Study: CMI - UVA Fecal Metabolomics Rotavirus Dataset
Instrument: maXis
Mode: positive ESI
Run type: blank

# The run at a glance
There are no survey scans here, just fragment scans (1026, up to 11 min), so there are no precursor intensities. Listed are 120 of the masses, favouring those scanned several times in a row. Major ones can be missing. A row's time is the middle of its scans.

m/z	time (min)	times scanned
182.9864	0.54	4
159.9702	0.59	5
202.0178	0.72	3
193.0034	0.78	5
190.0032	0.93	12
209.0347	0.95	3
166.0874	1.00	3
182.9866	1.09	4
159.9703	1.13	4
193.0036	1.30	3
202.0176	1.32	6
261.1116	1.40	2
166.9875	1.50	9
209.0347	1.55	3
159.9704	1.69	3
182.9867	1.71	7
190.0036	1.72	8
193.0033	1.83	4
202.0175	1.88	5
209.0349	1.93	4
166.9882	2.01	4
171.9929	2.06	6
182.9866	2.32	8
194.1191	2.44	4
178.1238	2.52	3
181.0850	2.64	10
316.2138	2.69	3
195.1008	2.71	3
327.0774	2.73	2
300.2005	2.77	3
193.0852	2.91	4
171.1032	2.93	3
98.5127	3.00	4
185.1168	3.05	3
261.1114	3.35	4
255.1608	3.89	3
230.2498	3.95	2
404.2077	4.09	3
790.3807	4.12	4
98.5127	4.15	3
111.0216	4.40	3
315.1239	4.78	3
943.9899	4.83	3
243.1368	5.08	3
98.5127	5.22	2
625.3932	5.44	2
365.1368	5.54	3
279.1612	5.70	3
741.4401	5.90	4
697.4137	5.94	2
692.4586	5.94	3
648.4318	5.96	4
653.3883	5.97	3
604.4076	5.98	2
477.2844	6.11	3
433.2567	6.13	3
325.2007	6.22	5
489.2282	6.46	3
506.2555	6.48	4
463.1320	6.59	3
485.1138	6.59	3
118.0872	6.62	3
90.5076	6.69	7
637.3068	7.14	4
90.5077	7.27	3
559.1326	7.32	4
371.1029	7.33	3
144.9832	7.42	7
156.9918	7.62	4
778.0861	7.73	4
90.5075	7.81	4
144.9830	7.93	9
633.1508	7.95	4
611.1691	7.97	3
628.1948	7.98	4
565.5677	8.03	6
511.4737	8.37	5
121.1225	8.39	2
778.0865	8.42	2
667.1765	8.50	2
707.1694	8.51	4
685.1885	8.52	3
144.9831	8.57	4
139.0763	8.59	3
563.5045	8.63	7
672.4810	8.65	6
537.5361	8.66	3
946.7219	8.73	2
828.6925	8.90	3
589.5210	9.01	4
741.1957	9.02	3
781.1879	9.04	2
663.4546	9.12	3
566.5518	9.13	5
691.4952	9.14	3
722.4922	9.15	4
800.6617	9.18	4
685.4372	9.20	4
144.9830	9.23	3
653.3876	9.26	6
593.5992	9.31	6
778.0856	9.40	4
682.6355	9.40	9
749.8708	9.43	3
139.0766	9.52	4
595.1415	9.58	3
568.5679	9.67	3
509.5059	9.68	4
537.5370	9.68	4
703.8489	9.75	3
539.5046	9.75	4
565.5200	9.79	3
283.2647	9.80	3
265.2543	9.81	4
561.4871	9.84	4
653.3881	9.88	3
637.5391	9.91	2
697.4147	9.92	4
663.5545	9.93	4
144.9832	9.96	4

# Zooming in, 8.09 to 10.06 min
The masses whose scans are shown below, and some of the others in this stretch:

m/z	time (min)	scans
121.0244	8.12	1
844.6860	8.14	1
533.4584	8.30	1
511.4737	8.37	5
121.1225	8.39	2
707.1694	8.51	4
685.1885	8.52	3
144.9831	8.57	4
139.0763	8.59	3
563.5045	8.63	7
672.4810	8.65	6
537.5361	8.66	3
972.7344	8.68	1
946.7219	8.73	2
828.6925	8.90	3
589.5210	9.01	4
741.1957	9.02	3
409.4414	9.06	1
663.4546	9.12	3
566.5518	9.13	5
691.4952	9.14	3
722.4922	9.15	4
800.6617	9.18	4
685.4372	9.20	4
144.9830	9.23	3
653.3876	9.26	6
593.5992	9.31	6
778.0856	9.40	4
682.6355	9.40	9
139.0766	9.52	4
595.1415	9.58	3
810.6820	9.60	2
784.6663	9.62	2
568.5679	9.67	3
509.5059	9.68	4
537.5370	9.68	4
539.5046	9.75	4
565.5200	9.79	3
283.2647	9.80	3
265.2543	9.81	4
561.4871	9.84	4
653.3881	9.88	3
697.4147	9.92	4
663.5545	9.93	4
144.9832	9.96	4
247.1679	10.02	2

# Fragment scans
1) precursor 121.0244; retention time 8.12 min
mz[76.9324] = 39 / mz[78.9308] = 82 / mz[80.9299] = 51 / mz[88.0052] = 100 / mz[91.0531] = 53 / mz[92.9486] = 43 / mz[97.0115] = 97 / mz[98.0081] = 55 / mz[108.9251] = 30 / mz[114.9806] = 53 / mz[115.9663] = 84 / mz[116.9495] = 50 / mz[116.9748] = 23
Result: Likely inorganic or metal-containing ion.

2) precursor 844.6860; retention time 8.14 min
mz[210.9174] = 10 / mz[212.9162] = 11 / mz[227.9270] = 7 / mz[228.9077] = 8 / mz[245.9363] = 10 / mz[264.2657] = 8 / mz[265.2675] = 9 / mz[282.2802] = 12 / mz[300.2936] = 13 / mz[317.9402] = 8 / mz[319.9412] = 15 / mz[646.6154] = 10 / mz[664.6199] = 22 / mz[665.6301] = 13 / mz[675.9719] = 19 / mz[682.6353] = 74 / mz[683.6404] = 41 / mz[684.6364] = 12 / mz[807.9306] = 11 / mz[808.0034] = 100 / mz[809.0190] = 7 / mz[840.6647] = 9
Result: Ion formula probably C48H94NO10+. A better scan would help confirm this.

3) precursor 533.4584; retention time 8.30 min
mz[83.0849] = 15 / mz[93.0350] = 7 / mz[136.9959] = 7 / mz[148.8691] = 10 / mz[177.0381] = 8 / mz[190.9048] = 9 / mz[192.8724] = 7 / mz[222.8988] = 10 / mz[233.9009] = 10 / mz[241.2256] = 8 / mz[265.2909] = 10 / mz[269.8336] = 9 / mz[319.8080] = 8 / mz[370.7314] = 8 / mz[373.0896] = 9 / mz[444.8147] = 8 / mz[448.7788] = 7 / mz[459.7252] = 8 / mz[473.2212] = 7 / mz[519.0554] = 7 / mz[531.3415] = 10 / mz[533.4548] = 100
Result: Ion formula probably C34H61O4+.

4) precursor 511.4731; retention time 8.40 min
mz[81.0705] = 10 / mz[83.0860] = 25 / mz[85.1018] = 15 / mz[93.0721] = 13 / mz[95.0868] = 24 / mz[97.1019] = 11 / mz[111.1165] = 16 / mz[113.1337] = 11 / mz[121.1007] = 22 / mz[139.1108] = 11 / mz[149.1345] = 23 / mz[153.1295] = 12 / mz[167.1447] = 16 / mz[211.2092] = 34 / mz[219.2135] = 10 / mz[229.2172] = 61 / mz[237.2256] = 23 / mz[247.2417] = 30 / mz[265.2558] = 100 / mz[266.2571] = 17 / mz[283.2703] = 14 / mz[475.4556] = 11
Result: Ion formula probably C32H63O4+. A better scan would help confirm this.

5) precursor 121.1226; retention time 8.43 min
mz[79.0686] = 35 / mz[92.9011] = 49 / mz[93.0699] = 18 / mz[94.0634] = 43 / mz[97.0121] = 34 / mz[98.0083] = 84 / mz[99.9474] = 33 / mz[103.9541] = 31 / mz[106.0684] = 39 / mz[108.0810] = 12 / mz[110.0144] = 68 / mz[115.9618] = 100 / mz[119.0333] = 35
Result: No confident formula. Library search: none.

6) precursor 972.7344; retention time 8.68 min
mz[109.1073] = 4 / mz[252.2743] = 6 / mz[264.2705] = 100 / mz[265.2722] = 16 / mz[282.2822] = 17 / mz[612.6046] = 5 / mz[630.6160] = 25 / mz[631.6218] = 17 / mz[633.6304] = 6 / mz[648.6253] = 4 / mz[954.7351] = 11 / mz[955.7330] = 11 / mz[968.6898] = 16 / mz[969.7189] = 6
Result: A weak lead: Hex2Cer 42:2;O2, C54H101NO13, [M+H]+. The call may need more than this one scan.
Peaks: 264.2705: C18H34N+; 955.7330: C54H101NO12+•

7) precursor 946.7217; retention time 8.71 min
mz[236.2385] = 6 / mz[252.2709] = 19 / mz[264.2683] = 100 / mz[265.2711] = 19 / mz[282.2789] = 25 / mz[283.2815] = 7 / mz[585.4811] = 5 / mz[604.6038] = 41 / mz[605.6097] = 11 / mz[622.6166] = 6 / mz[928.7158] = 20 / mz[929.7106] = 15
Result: C52H100NO13+; most likely C52H99NO13 as [M+H]+. No structure assigned. Class: Sphingolipids.
Peaks: 236.2385: C16H30N+; 264.2683: C18H34N+; 282.2789: C18H36NO+; 604.6038: C40H78NO2+; 622.6166: C40H80NO3+; 928.7158: C52H98NO12+

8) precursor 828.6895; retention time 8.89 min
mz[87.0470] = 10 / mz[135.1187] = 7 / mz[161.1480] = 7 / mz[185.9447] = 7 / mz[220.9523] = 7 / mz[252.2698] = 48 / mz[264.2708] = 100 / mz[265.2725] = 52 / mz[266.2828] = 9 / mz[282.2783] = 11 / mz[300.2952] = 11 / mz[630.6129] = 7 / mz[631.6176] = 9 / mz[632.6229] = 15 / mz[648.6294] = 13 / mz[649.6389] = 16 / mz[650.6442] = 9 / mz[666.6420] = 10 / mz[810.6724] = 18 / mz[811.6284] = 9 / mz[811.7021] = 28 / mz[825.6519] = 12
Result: C48H94NO9+; most likely C48H93NO9 as [M+H]+. No structure assigned. A better scan would help confirm this.
Peaks: 252.2698: C17H34N+; 264.2708: C18H34N+; 282.2783: C18H36NO+; 631.6176: C46H79+; 648.6294: C42H82NO3+; 650.6442: C42H84NO3+; 666.6420: C42H84NO4+

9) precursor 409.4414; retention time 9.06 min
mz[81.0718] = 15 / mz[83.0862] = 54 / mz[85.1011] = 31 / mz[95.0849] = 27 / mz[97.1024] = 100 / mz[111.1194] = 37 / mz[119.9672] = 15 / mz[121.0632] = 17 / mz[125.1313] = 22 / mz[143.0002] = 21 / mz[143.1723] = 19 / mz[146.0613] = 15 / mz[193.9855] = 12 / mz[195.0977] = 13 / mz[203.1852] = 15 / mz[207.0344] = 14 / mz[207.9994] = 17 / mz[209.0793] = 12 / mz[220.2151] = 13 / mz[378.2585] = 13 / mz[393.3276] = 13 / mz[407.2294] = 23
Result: Small ions: 95.0849 C7H11+, 85.1011 C6H13+, 83.0862 C6H11+. No confident formula. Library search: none.

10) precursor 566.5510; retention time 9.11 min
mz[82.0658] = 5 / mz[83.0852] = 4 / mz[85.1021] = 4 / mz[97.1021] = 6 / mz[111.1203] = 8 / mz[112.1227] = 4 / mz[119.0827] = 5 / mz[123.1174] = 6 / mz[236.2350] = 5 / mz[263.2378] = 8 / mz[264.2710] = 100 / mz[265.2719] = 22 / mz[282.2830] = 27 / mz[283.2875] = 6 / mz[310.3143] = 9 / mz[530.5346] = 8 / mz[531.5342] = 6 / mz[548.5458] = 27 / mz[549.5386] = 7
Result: The ion is C36H72NO3+. A better scan would help confirm this.

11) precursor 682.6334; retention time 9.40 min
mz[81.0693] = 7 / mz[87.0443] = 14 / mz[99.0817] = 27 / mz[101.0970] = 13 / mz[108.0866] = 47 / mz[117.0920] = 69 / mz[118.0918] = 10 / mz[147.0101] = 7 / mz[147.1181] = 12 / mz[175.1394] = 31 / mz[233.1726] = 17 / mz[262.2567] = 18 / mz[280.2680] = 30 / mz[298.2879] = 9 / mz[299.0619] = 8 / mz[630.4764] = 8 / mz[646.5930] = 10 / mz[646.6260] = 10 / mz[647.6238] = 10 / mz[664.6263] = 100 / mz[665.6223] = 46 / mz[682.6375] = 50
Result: C42H84NO5+; most likely C42H83NO5 as [M+H]+. No structure assigned. A better scan would help confirm this.
Peaks: 81.0693: C6H9+; 87.0443: C4H7O2+; 99.0817: C6H11O+; 101.0970: C6H13O+; 117.0920: C6H13O2+; 147.1181: C11H15+; 664.6263: C42H82NO4+; 682.6375: precursor

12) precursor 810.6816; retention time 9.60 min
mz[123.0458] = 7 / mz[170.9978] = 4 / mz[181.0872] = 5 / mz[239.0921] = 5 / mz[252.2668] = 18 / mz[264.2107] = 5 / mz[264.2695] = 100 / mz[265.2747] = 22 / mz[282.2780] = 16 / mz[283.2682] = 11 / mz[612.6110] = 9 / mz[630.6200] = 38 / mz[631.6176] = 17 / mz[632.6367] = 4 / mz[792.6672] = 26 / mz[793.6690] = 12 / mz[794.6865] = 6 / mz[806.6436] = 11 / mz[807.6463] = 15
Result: [M+H]+ of HexCer 18:1;O2/24:1, C48H91NO8 (rule-based lipid annotation). Double-bond positions are not determined.
Peaks: 181.0872: C10H13O3+; 239.0921: C12H15O5+; 264.2695: C18H34N+; 612.6110: C42H78NO+; 630.6200: C42H80NO2+; 631.6176: C46H79+; 632.6367: C42H82NO2+

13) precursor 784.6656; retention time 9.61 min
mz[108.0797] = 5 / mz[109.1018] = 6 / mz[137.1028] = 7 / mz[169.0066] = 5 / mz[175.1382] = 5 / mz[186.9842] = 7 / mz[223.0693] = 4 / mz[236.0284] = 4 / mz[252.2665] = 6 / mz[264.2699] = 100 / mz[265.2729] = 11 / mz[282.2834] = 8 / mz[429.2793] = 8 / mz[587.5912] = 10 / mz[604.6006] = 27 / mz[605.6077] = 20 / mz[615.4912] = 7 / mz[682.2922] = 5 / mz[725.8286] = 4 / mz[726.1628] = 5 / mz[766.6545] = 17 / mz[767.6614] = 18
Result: Lipid: HexCer 18:1;O2/22:0 (C46H89NO8, [M+H]+). Double-bond positions are not determined.
Peaks: 109.1018: C8H13+; 264.2699: C18H34N+; 766.6545: C46H88NO7+

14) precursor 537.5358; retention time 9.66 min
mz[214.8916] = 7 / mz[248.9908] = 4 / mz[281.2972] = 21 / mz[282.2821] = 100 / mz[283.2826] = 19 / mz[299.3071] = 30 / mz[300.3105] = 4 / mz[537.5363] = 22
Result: Ion formula probably C34H69N2O2+. A better scan would help confirm this. Some main peaks are unassigned, so the spectrum may be mixed.

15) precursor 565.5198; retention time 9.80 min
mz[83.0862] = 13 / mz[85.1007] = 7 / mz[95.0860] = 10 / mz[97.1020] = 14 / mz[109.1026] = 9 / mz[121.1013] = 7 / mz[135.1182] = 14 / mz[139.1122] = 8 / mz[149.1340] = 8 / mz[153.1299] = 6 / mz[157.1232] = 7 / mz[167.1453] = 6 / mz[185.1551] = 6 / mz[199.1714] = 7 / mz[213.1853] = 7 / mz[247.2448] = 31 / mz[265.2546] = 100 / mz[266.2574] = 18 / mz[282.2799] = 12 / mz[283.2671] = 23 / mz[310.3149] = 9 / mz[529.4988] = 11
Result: The ion is C36H69O4+. Class: Fatty Acyls.
Peaks: 83.0862: C6H11+; 85.1007: C6H13+; 95.0860: C7H11+; 97.1020: C7H13+; 121.1013: C9H13+; 139.1122: C9H15O+; 157.1232: C9H17O2+; 185.1551: C11H21O2+; 213.1853: C13H25O2+; 265.2546: C18H33O+; 529.4988: C36H65O2+

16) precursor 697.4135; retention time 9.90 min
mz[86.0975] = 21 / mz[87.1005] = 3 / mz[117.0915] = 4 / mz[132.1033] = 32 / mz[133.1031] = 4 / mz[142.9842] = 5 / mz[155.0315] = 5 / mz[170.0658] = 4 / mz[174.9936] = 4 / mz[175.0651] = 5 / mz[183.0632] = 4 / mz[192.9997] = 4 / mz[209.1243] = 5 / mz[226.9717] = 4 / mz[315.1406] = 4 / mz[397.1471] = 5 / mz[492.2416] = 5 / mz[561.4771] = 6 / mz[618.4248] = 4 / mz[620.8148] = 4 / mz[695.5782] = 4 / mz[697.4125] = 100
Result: Small ions: 117.0915 C6H13O2+, 86.0975 C5H12N+. No confident formula. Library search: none.

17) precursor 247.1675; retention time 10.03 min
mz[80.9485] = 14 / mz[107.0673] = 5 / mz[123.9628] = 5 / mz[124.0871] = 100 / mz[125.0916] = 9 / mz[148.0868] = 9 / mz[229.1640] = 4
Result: Ion formula probably C12H19N6+. A better scan would help confirm this.
Peaks: 124.0871: C6H10N3+; 148.0868: C8H10N3+

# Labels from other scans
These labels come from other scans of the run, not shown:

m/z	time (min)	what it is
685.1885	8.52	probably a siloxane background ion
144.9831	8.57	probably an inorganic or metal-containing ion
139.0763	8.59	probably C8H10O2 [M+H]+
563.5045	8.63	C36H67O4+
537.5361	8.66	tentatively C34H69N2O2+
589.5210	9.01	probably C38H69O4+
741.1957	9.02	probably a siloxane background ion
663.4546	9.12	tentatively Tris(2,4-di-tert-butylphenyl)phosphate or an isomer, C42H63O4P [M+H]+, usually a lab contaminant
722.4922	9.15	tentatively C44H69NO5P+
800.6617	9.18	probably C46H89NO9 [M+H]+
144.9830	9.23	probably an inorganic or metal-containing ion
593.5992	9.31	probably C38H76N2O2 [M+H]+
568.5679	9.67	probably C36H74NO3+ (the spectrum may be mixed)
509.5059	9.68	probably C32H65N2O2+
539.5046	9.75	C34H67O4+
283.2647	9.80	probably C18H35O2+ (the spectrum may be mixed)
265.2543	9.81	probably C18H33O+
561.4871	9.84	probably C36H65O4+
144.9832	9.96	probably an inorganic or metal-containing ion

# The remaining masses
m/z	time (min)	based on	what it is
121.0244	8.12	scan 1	probably an inorganic or metal-containing ion
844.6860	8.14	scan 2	tentatively C48H94NO10+
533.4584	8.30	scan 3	tentatively C34H61O4+
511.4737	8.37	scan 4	tentatively C32H63O4+
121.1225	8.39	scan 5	unknown
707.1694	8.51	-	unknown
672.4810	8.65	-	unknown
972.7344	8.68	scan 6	tentatively Hex2Cer 42:2;O2, C54H101NO13 [M+H]+
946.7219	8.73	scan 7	probably C52H99NO13 [M+H]+
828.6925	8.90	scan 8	probably C48H93NO9 [M+H]+
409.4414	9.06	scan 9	unknown
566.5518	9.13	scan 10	probably C36H72NO3+
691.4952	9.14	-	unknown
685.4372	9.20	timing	probably [M+Na]+ of the molecule that gives 663.4546 (tentatively Tris(2,4-di-tert-butylphenyl)phosphate or an isomer), usually a lab contaminant
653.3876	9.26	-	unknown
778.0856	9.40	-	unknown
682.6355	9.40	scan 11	probably C42H83NO5 [M+H]+
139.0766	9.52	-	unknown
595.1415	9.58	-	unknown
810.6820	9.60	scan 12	HexCer 18:1;O2/24:1, C48H91NO8 [M+H]+
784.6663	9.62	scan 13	HexCer 18:1;O2/22:0, C46H89NO8 [M+H]+
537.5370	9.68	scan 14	tentatively C34H69N2O2+ (the spectrum may be mixed)
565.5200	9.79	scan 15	C36H69O4+
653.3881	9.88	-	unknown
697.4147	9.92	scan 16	unknown
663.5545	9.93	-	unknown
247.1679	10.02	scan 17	tentatively C12H19N6+

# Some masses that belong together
- At 9.12 min, 2 masses probably come from one molecule, tentatively Tris(2,4-di-tert-butylphenyl)phosphate or an isomer (C42H63O4P), usually a lab contaminant: 663.4546 [M+H]+ and 685.4372 [M+Na]+.